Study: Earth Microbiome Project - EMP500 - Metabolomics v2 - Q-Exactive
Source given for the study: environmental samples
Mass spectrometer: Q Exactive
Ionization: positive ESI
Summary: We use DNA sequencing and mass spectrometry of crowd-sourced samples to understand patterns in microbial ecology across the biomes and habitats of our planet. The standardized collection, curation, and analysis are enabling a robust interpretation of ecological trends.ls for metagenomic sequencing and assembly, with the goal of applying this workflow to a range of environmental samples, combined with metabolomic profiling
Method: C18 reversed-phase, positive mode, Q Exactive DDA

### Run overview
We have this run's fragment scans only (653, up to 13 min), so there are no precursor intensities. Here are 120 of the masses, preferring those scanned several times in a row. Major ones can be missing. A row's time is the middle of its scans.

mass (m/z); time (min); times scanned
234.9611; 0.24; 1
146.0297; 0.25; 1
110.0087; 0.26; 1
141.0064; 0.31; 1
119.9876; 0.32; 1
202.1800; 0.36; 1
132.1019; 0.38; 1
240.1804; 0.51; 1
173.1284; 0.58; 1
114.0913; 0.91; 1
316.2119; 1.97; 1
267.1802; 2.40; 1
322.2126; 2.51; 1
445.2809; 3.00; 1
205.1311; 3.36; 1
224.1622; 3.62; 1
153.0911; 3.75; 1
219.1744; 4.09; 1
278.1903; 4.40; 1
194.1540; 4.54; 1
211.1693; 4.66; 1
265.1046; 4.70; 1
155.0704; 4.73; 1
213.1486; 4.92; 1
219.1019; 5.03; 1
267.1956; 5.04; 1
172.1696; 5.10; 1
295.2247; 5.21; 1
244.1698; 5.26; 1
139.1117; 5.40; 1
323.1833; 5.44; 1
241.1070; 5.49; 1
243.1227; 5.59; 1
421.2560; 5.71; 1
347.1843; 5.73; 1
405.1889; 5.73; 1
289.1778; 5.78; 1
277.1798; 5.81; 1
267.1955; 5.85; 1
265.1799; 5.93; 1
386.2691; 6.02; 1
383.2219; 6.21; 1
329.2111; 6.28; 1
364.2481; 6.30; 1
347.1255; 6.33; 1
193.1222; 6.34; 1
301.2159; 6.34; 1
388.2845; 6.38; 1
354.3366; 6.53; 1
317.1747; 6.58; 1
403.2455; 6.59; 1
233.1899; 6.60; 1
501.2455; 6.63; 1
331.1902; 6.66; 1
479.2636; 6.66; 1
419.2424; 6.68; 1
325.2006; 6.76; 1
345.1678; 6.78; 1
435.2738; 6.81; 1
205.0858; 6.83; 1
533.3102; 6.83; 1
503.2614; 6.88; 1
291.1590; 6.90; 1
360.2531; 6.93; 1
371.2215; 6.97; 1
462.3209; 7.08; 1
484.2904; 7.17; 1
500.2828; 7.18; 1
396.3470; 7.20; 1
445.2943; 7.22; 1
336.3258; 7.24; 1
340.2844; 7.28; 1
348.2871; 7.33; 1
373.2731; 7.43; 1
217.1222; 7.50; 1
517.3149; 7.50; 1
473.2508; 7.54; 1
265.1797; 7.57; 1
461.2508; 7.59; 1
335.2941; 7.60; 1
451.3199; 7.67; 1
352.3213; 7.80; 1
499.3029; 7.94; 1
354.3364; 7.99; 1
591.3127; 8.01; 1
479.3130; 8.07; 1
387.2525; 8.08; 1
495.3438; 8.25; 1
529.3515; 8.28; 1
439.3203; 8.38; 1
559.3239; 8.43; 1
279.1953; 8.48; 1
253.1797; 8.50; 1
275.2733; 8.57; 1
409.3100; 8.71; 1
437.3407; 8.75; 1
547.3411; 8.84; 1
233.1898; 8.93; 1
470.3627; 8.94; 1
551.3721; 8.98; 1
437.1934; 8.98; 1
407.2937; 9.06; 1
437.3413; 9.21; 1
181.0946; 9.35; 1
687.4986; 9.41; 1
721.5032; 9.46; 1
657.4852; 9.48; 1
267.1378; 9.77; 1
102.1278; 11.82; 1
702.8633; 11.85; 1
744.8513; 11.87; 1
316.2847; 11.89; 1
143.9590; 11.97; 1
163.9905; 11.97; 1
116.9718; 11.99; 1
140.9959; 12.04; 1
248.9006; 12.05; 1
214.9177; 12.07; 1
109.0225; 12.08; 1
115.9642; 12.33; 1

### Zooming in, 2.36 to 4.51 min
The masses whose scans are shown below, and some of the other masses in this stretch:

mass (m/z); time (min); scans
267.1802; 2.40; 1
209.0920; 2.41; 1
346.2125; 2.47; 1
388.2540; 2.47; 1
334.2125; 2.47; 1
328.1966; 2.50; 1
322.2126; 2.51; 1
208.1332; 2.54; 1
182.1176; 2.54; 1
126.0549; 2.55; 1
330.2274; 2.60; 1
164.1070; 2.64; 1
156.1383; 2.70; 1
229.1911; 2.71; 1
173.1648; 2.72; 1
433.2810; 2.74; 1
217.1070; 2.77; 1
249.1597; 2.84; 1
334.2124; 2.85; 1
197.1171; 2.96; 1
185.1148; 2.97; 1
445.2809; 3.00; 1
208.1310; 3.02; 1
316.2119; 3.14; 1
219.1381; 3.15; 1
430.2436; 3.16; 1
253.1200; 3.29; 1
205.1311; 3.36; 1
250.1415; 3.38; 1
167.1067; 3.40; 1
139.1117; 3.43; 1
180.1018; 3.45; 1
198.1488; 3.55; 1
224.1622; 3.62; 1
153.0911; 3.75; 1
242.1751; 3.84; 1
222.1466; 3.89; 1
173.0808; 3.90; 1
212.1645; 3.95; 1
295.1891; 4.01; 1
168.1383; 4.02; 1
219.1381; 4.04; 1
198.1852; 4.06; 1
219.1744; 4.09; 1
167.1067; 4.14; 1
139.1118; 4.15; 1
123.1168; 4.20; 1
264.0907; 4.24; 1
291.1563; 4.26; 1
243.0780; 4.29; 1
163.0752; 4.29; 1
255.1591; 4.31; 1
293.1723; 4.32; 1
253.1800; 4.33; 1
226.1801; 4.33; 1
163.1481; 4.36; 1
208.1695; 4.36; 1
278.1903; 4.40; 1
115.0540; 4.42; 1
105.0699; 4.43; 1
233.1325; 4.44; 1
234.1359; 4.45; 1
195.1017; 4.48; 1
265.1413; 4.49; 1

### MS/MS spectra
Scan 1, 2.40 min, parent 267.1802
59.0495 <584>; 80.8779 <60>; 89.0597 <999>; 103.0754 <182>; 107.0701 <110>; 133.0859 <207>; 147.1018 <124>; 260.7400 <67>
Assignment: Likely formula C12H26O6 ([M+H]+, ion C12H27O6+). Likely class: Organooxygen compounds.
Chance of each structure for C12H26O6 [M+H]+: CC(O)COCCOCCOCCOCC(C)O 0.08 | CC(CO)OCCOCCOCCOC(C)CO 0.05 | OCCCOCCOCCOCCOCCCO 0.05 | CC(CO)OCC(C)OCCOCCOCCO (in silico) 0.04 | CC(O)COC(C)COCCOCCOCCO (in silico) 0.03 | none of these 0.75
Fragment ions: 147.1018 = C7H15O3+ | 133.0859 = C6H13O3+ | 107.0701 = C4H11O3+ | 103.0754 = C5H11O2+ | 89.0597 = C4H9O2+ | 59.0495 = C3H7O+

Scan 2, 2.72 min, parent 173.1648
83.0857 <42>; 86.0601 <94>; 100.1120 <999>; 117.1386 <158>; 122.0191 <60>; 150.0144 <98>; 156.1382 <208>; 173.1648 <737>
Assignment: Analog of C3:0 Cadaverine (CCC(=O)NCCCCCN); mass difference +14.0157, +CH2. Formula C9H20N2O, [M+H]+. Likely change: one more CH2 (methylated form or homolog). The scaffold is a hypothesis.
Fragment ions: 173.1648 = C9H21N2O+ (precursor) | 156.1382 = C9H18NO+ (loss of NH3) | 117.1386 = C6H17N2+ (loss of C3H4O) | 100.1120 = C6H14N+ (loss of C3H7NO) | 86.0601 = C4H8NO+ (loss of C5H13N) | 83.0857 = C6H11+ (loss of C3H10N2O)

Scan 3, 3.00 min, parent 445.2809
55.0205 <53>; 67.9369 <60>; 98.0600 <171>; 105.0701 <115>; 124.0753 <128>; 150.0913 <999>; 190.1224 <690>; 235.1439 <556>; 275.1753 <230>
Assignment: Ion formula probably C24H37N4O4+. This ion alone may not settle the call.
Fragment ions: 275.1753 = C16H23N2O2+ | 235.1439 = C13H19N2O2+ | 190.1224 = C12H16NO+ | 150.0913 = C9H12NO+ | 124.0753 = C7H10NO+ | 105.0701 = C8H9+ | 98.0600 = C5H8NO+

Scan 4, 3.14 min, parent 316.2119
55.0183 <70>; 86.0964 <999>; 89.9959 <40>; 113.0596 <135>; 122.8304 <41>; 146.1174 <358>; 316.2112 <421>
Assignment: Likely formula C16H29NO5 ([M+H]+, ion C16H30NO5+). A better scan would help confirm this.
Chance of each structure for C16H29NO5 [M+H]+: CC(C)CC(NC(=O)CCCCCCCCC(=O)O)C(=O)O (in silico) 0.08 | CCC(C)C(NC(=O)CCCCCCCCC(=O)O)C(=O)O (in silico) 0.04 | none of these 0.88
Fragment ions: 316.2112 = C16H30NO5+ (precursor) | 146.1174 = C7H16NO2+ | 113.0596 = C6H9O2+ | 86.0964 = C5H12N+ | 55.0183 = C3H3O+

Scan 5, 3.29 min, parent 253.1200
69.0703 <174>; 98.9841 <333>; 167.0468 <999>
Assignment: Ion formula probably C10H22O5P+. Likely class: Organic phosphoric acids and derivatives.
Chance of each structure for C10H21O5P [M+H]+: CC(C)(CO)COP1(=O)OCC(C)(C)CO1 (in silico) 0.14 | CCC(OP1(=O)OCC(C)(C)CO1)C(C)O 0.07 | none of these 0.79
Fragment ions: 167.0468 = C5H12O4P+ (loss of C5H10O) | 98.9841 = H4O4P+ | 69.0703 = C5H9+

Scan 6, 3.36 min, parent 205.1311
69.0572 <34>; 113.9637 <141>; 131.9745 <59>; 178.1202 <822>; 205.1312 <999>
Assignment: The ion is C10H18N2NaO+. A better scan would help confirm this.
Fragment ions: 205.1312 = C10H18N2NaO+ (precursor) | 178.1202 = C9H17NNaO+ (loss of HCN)

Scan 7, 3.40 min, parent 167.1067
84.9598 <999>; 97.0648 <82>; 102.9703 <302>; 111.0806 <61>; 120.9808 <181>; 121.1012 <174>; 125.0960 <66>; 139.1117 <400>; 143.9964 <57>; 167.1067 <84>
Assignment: The ion is C10H15O2+. Some main peaks are unassigned, so the spectrum may be mixed.

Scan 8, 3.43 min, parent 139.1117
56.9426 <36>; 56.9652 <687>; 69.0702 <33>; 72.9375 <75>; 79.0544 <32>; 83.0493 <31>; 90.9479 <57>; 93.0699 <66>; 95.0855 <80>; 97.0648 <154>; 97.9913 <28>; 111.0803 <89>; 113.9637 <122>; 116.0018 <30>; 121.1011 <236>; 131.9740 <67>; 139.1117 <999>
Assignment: The ion is C9H15O+.

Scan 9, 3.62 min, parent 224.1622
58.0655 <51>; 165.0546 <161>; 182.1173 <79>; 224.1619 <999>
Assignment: Ion formula probably C11H23NNaO2+. This ion alone may not settle the call.

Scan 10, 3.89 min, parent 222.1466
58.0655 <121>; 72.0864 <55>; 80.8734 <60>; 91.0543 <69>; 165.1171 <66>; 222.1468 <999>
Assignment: Likely formula C11H21NO2 ([M+Na]+, ion C11H21NNaO2+). This ion alone may not settle the call.
Fragment ions: 222.1468 = C11H21NNaO2+ (precursor) | 91.0543 = C7H7+ | 58.0655 = C3H8N+

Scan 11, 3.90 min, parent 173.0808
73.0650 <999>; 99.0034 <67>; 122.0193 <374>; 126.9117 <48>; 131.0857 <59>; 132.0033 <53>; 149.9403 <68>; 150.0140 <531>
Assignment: The ion is C8H13O4+. A better scan would help confirm this.
Fragment ions: 73.0650 = C4H9O+

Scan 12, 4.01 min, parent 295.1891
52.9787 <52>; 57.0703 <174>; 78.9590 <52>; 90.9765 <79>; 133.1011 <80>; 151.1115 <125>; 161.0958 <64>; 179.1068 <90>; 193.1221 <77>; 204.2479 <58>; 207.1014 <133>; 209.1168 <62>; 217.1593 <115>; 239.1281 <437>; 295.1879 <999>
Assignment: By mass alone: 161.0958 C11H13O+, 151.1115 C10H15O+, 133.1011 C10H13+, 57.0703 C4H9+.

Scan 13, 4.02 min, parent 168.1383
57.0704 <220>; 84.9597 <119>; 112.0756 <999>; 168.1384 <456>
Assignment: Likely formula C10H17NO ([M+H]+, ion C10H18NO+).
Fragment ions: 168.1384 = C10H18NO+ (precursor) | 112.0756 = C6H10NO+ (loss of C4H8) | 57.0704 = C4H9+

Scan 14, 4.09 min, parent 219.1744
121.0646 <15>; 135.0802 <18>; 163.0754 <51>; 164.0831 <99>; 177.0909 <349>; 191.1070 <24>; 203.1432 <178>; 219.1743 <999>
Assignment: The ion is C15H23O+.

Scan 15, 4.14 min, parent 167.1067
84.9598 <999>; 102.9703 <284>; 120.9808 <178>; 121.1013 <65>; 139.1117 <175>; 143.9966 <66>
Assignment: The ion is C10H15O2+. Some main peaks are unassigned, so the spectrum may be mixed.

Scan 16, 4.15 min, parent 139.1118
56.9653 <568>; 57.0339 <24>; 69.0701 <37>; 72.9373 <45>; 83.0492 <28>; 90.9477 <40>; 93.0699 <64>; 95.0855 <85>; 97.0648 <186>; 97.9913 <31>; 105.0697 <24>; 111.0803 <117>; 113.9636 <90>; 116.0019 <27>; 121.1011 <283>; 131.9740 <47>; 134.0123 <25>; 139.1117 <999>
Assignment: The ion is C9H15O+.
Fragment ions: 139.1117 = C9H15O+ (precursor) | 121.1011 = C9H13+ (loss of H2O) | 111.0803 = C7H11O+ (loss of C2H4) | 105.0697 = C8H9+ | 97.0648 = C6H9O+ (loss of C3H6) | 95.0855 = C7H11+ (loss of C2H4O) | 93.0699 = C7H9+ (loss of C2H6O) | 83.0492 = C5H7O+ (loss of C4H8) | 69.0701 = C5H9+ (loss of C4H6O) | 57.0339 = C3H5O+ (loss of C6H10)

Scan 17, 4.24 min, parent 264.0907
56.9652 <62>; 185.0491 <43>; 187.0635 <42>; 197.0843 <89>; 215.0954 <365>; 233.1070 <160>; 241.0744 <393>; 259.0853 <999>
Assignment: Likely metal adduct ion.

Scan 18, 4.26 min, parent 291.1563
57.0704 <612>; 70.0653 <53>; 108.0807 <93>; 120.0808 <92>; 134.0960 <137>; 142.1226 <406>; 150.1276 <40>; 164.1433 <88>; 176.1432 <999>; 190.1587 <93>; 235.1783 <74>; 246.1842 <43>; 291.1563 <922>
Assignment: Ion formula probably C15H24NaO4+. A better scan would help confirm this.

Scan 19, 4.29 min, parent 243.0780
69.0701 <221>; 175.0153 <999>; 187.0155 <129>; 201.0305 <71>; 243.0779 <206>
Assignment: Likely formula C11H15O4P ([M+H]+, ion C11H16O4P+).
Chance of each structure for C11H15O4P [M+H]+: CC1(C)COP(=O)(Oc2ccccc2)OC1 0.49 | CC1(C)CCOP(=O)(Oc2ccccc2)O1 0.08 | CC1CC(C)OP(=O)(Oc2ccccc2)O1 0.03 | none of these 0.40
Fragment ions: 243.0779 = C11H16O4P+ (precursor) | 201.0305 = C8H10O4P+ (loss of C3H6) | 187.0155 = C7H8O4P+ (loss of C4H8) | 175.0153 = C6H8O4P+ (loss of C5H8) | 69.0701 = C5H9+

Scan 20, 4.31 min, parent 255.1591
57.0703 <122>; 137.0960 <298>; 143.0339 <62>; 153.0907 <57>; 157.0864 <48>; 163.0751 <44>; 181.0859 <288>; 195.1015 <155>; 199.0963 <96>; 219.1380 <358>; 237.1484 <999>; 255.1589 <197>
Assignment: Likely formula C14H22O4 ([M+H]+, ion C14H23O4+).
Chance of each structure for C14H22O4 [M+H]+: CC(C)CCC(=O)C1=C(O)C(CC(C)C)OC1=O 0.11 | CC(C)CCC1OC(=O)C(C(=O)CC(C)C)=C1O 0.10 | none of these 0.79
Fragment ions: 255.1589 = C14H23O4+ (precursor) | 237.1484 = C14H21O3+ (loss of H2O) | 219.1380 = C14H19O2+ (loss of 2 H2O) | 199.0963 = C10H15O4+ (loss of C4H8) | 195.1015 = C11H15O3+ (loss of C3H8O) | 181.0859 = C10H13O3+ (loss of C4H10O) | 157.0864 = C8H13O3+ (loss of C6H10O) | 153.0907 = C9H13O2+ | 143.0339 = C6H7O4+ | 137.0960 = C9H13O+ | 57.0703 = C4H9+

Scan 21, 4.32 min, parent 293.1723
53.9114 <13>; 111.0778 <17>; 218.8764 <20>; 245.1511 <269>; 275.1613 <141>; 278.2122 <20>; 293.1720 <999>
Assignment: The ion is C15H26NaO4+.
Fragment ions: 293.1720 = C15H26NaO4+ (precursor) | 275.1613 = C15H24NaO3+ (loss of H2O) | 245.1511 = C14H22NaO2+ (loss of CH4O2) | 111.0778 = C5H12NaO+

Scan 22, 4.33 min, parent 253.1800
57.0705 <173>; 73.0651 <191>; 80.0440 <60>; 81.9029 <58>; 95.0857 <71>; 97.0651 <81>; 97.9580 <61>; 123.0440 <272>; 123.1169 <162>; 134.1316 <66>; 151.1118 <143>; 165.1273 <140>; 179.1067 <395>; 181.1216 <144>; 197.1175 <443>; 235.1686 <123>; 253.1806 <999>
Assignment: Likely formula C15H24O3 ([M+H]+, ion C15H25O3+).
Chance of each structure for C15H24O3 [M+H]+: CC1(OO)C=C(C(C)(C)C)C(=O)C(C(C)(C)C)=C1 0.25 | none of these 0.75
Fragment ions: 253.1806 = C15H25O3+ (precursor) | 235.1686 = C15H23O2+ (loss of H2O) | 197.1175 = C11H17O3+ (loss of C4H8) | 181.1216 = C11H17O2+ (loss of C4H8O) | 179.1067 = C11H15O2+ (loss of C4H10O) | 165.1273 = C11H17O+ (loss of C4H8O2) | 151.1118 = C10H15O+ | 123.1169 = C9H15+ | 123.0440 = C7H7O2+ | 97.0651 = C6H9O+ | 95.0857 = C7H11+ | 73.0651 = C4H9O+ | 57.0705 = C4H9+

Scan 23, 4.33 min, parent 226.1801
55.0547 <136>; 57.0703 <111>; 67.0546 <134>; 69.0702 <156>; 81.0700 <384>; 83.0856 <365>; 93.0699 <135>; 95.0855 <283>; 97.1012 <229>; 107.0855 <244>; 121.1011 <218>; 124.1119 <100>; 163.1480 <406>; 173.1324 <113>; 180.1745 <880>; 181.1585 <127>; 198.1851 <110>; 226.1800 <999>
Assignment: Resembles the [M+H-H2O]+ spectrum of FA 13:1;O2 (m/z 227.1642); the precursor differs by +HN -O. Ion formula C13H24NO2+. Likely change: O replaced by NH (such as acid to amide). The scaffold is a hypothesis.
Fragment ions: 226.1800 = C13H24NO2+ (precursor) | 181.1585 = C12H21O+ (loss of CH3NO) | 180.1745 = C12H22N+ (loss of CH2O2) | 163.1480 = C12H19+ (loss of CH5NO2) | 124.1119 = C8H14N+ | 121.1011 = C9H13+ | 107.0855 = C8H11+ | 97.1012 = C7H13+ | 95.0855 = C7H11+ | 93.0699 = C7H9+ | 83.0856 = C6H11+ | 81.0700 = C6H9+ | 69.0702 = C5H9+ | 67.0546 = C5H7+ | 57.0703 = C4H9+ | 55.0547 = C4H7+

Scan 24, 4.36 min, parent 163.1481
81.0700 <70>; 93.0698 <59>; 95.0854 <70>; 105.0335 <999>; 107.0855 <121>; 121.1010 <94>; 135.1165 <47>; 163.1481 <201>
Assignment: Ion formula probably C12H19+. Possibly formed in the source. Some main peaks are unassigned, so the spectrum may be mixed.

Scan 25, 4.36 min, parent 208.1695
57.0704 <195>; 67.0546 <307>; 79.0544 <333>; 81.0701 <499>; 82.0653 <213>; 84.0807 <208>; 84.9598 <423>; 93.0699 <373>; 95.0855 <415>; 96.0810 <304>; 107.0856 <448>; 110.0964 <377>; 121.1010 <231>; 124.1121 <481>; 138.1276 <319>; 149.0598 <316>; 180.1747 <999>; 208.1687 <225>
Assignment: The ion is C13H22NO+.
Fragment ions: 208.1687 = C13H22NO+ (precursor) | 180.1747 = C12H22N+ (loss of CO) | 138.1276 = C9H16N+ (loss of C4H6O) | 124.1121 = C8H14N+ (loss of C5H8O) | 121.1010 = C9H13+ (loss of C4H9NO) | 110.0964 = C7H12N+ (loss of C6H10O) | 107.0856 = C8H11+ | 96.0810 = C6H10N+ | 95.0855 = C7H11+ | 93.0699 = C7H9+ | 84.0807 = C5H10N+ | 82.0653 = C5H8N+ | 81.0701 = C6H9+ | 79.0544 = C6H7+ | 67.0546 = C5H7+ | 57.0704 = C4H9+

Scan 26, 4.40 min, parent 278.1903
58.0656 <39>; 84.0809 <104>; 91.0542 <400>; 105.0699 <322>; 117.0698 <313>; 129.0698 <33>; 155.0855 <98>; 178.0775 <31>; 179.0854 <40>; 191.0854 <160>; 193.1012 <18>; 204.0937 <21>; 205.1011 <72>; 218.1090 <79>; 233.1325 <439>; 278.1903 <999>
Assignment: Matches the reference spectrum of Amitriptyline. Formula C20H23N, ion [M+H]+, structure CN(C)CCC=C1c2ccccc2CCc2ccccc21.
Fragment ions: 278.1903 = C20H24N+ (precursor) | 233.1325 = C18H17+ (loss of C2H7N) | 218.1090 = C17H14+• | 205.1011 = C16H13+ (*C=C1c2ccccc2CCc2ccccc21) | 193.1012 = C15H13+ (loss of C5H11N) | 191.0854 = C15H11+ (loss of C5H13N) | 179.0854 = C14H11+ (loss of C6H13N) | 155.0855 = C12H11+ | 129.0698 = C10H9+ | 117.0698 = C9H9+ | 105.0699 = C8H9+ | 91.0542 = C7H7+ benzyl/tropylium | 84.0809 = C5H10N+ | 58.0656 = C3H8N+ dimethyliminium

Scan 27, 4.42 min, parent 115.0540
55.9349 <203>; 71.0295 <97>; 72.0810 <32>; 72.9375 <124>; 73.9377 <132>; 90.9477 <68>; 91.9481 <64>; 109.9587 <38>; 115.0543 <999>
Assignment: Likely inorganic or metal-containing ion. A better scan would help confirm this.

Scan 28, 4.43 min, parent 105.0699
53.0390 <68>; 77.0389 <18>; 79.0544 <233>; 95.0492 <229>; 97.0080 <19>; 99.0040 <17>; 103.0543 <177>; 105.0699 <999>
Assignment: The ion is C8H9+.

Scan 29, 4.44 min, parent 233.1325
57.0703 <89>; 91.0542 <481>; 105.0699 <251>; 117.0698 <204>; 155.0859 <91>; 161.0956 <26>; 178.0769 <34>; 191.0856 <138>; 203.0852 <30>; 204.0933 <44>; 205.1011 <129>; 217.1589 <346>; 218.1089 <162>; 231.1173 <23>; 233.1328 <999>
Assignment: The ion is C18H17+.
Chance of each structure: C=CC=C1c2ccccc2CCc2ccccc21 as [M+H]+ 0.11 | OCCC=C1c2ccccc2CCc2ccccc21 as [M+H-H2O]+ 0.03 | none of these 0.86
Fragment ions: 233.1328 = C18H17+ (precursor) | 218.1089 = C17H14+• | 205.1011 = C16H13+ (loss of C2H4) | 203.0852 = C16H11+ (loss of C2H6) | 191.0856 = C15H11+ (loss of C3H6) | 155.0859 = C12H11+ (loss of C6H6) | 117.0698 = C9H9+ | 105.0699 = C8H9+ | 91.0542 = C7H7+ | 57.0703 = C4H9+

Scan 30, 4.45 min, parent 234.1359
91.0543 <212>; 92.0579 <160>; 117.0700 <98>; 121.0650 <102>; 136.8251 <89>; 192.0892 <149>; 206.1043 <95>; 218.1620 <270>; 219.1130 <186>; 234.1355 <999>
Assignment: The ion is C18H17+. What was isolated is the M+1 isotope of that ion.

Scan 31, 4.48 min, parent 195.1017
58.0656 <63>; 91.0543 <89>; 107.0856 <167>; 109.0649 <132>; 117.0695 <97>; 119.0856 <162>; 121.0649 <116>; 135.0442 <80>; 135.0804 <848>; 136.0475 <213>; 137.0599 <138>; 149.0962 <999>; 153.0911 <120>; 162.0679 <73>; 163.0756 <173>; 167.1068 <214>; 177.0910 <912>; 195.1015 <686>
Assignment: Likely formula C11H14O3 ([M+H]+, ion C11H15O3+).
Fragment ions: 195.1015 = C11H15O3+ (precursor) | 177.0910 = C11H13O2+ (loss of H2O) | 167.1068 = C10H15O2+ (loss of CO) | 163.0756 = C10H11O2+ (loss of CH4O) | 153.0911 = C9H13O2+ (loss of C2H2O) | 149.0962 = C10H13O+ (loss of CH2O2) | 137.0599 = C8H9O2+ (loss of C3H6O) | 135.0804 = C9H11O+ (loss of C2H4O2) | 135.0442 = C8H7O2+ (loss of C3H8O) | 121.0649 = C8H9O+ (loss of C3H6O2) | 119.0856 = C9H11+ (loss of C2H4O3) | 117.0695 = C9H9+ (loss of C2H6O3) | 109.0649 = C7H9O+ (loss of C4H6O2) | 107.0856 = C8H11+ (loss of C3H4O3) | 91.0543 = C7H7+

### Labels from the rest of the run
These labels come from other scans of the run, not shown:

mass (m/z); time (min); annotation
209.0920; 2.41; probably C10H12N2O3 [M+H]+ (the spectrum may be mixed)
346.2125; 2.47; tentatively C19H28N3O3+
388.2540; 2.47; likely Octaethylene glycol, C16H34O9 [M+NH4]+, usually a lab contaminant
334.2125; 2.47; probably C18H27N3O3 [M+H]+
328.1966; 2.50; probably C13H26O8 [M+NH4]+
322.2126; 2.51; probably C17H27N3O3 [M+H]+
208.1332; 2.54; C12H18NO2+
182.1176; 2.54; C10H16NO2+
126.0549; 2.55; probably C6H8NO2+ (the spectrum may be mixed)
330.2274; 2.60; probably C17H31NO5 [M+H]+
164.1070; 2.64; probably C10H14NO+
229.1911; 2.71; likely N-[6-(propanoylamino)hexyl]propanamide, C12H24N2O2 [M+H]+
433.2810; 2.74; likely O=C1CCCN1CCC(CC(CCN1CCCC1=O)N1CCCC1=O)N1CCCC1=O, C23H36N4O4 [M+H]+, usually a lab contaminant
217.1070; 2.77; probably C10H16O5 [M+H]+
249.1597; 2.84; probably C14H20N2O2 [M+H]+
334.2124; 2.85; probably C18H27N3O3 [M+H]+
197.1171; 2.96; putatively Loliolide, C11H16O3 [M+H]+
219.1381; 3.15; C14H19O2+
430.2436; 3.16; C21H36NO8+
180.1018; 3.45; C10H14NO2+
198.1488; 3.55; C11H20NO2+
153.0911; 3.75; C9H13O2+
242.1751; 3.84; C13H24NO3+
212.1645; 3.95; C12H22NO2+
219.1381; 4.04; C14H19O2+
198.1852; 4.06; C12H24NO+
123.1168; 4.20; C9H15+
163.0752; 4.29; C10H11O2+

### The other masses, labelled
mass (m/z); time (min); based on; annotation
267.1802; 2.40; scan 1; probably C12H26O6 [M+H]+
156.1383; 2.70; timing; probably [M+H-NH3]+ of the molecule that gives 173.1648 (C9H20N2O)
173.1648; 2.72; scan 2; probably C9H20N2O [M+H]+
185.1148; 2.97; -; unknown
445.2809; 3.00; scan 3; tentatively C24H37N4O4+
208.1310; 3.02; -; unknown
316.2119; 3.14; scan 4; probably C16H29NO5 [M+H]+
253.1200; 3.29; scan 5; tentatively C10H22O5P+
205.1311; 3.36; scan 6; probably C10H18N2NaO+
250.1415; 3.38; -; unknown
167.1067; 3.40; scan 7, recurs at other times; probably C10H15O2+ (the spectrum may be mixed) (perhaps background, or a peak's tail)
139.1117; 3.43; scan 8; probably C9H15O+
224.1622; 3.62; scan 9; tentatively C11H23NNaO2+
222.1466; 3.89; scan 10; probably C11H21NO2 [M+Na]+
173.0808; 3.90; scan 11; probably C8H13O4+
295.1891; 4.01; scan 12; unknown
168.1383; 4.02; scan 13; probably C10H17NO [M+H]+
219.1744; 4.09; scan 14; probably C15H23O+
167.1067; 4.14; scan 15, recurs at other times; probably C10H15O2+ (the spectrum may be mixed) (perhaps background, or a peak's tail)
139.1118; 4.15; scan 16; C9H15O+
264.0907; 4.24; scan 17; probably a metal adduct ion
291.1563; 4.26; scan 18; tentatively C15H24NaO4+
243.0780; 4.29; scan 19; probably C11H15O4P [M+H]+
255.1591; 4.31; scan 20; probably C14H22O4 [M+H]+
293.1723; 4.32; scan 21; C15H26NaO4+
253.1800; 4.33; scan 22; probably C15H24O3 [M+H]+
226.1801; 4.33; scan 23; C13H24NO2+
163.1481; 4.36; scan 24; tentatively C12H19+ (the spectrum may be mixed)
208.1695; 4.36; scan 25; C13H22NO+
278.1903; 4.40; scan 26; putatively Amitriptyline, C20H23N [M+H]+
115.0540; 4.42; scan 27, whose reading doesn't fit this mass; unknown
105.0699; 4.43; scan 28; probably C8H9+
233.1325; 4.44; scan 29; C18H17+
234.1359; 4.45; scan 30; perhaps an isotope peak of C18H17+
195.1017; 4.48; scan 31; probably C11H14O3 [M+H]+
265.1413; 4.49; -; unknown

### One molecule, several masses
- At 2.72 min, 2 masses probably come from one molecule, C9H20N2O: 173.1648 [M+H]+ and 156.1383 [M+H-NH3]+.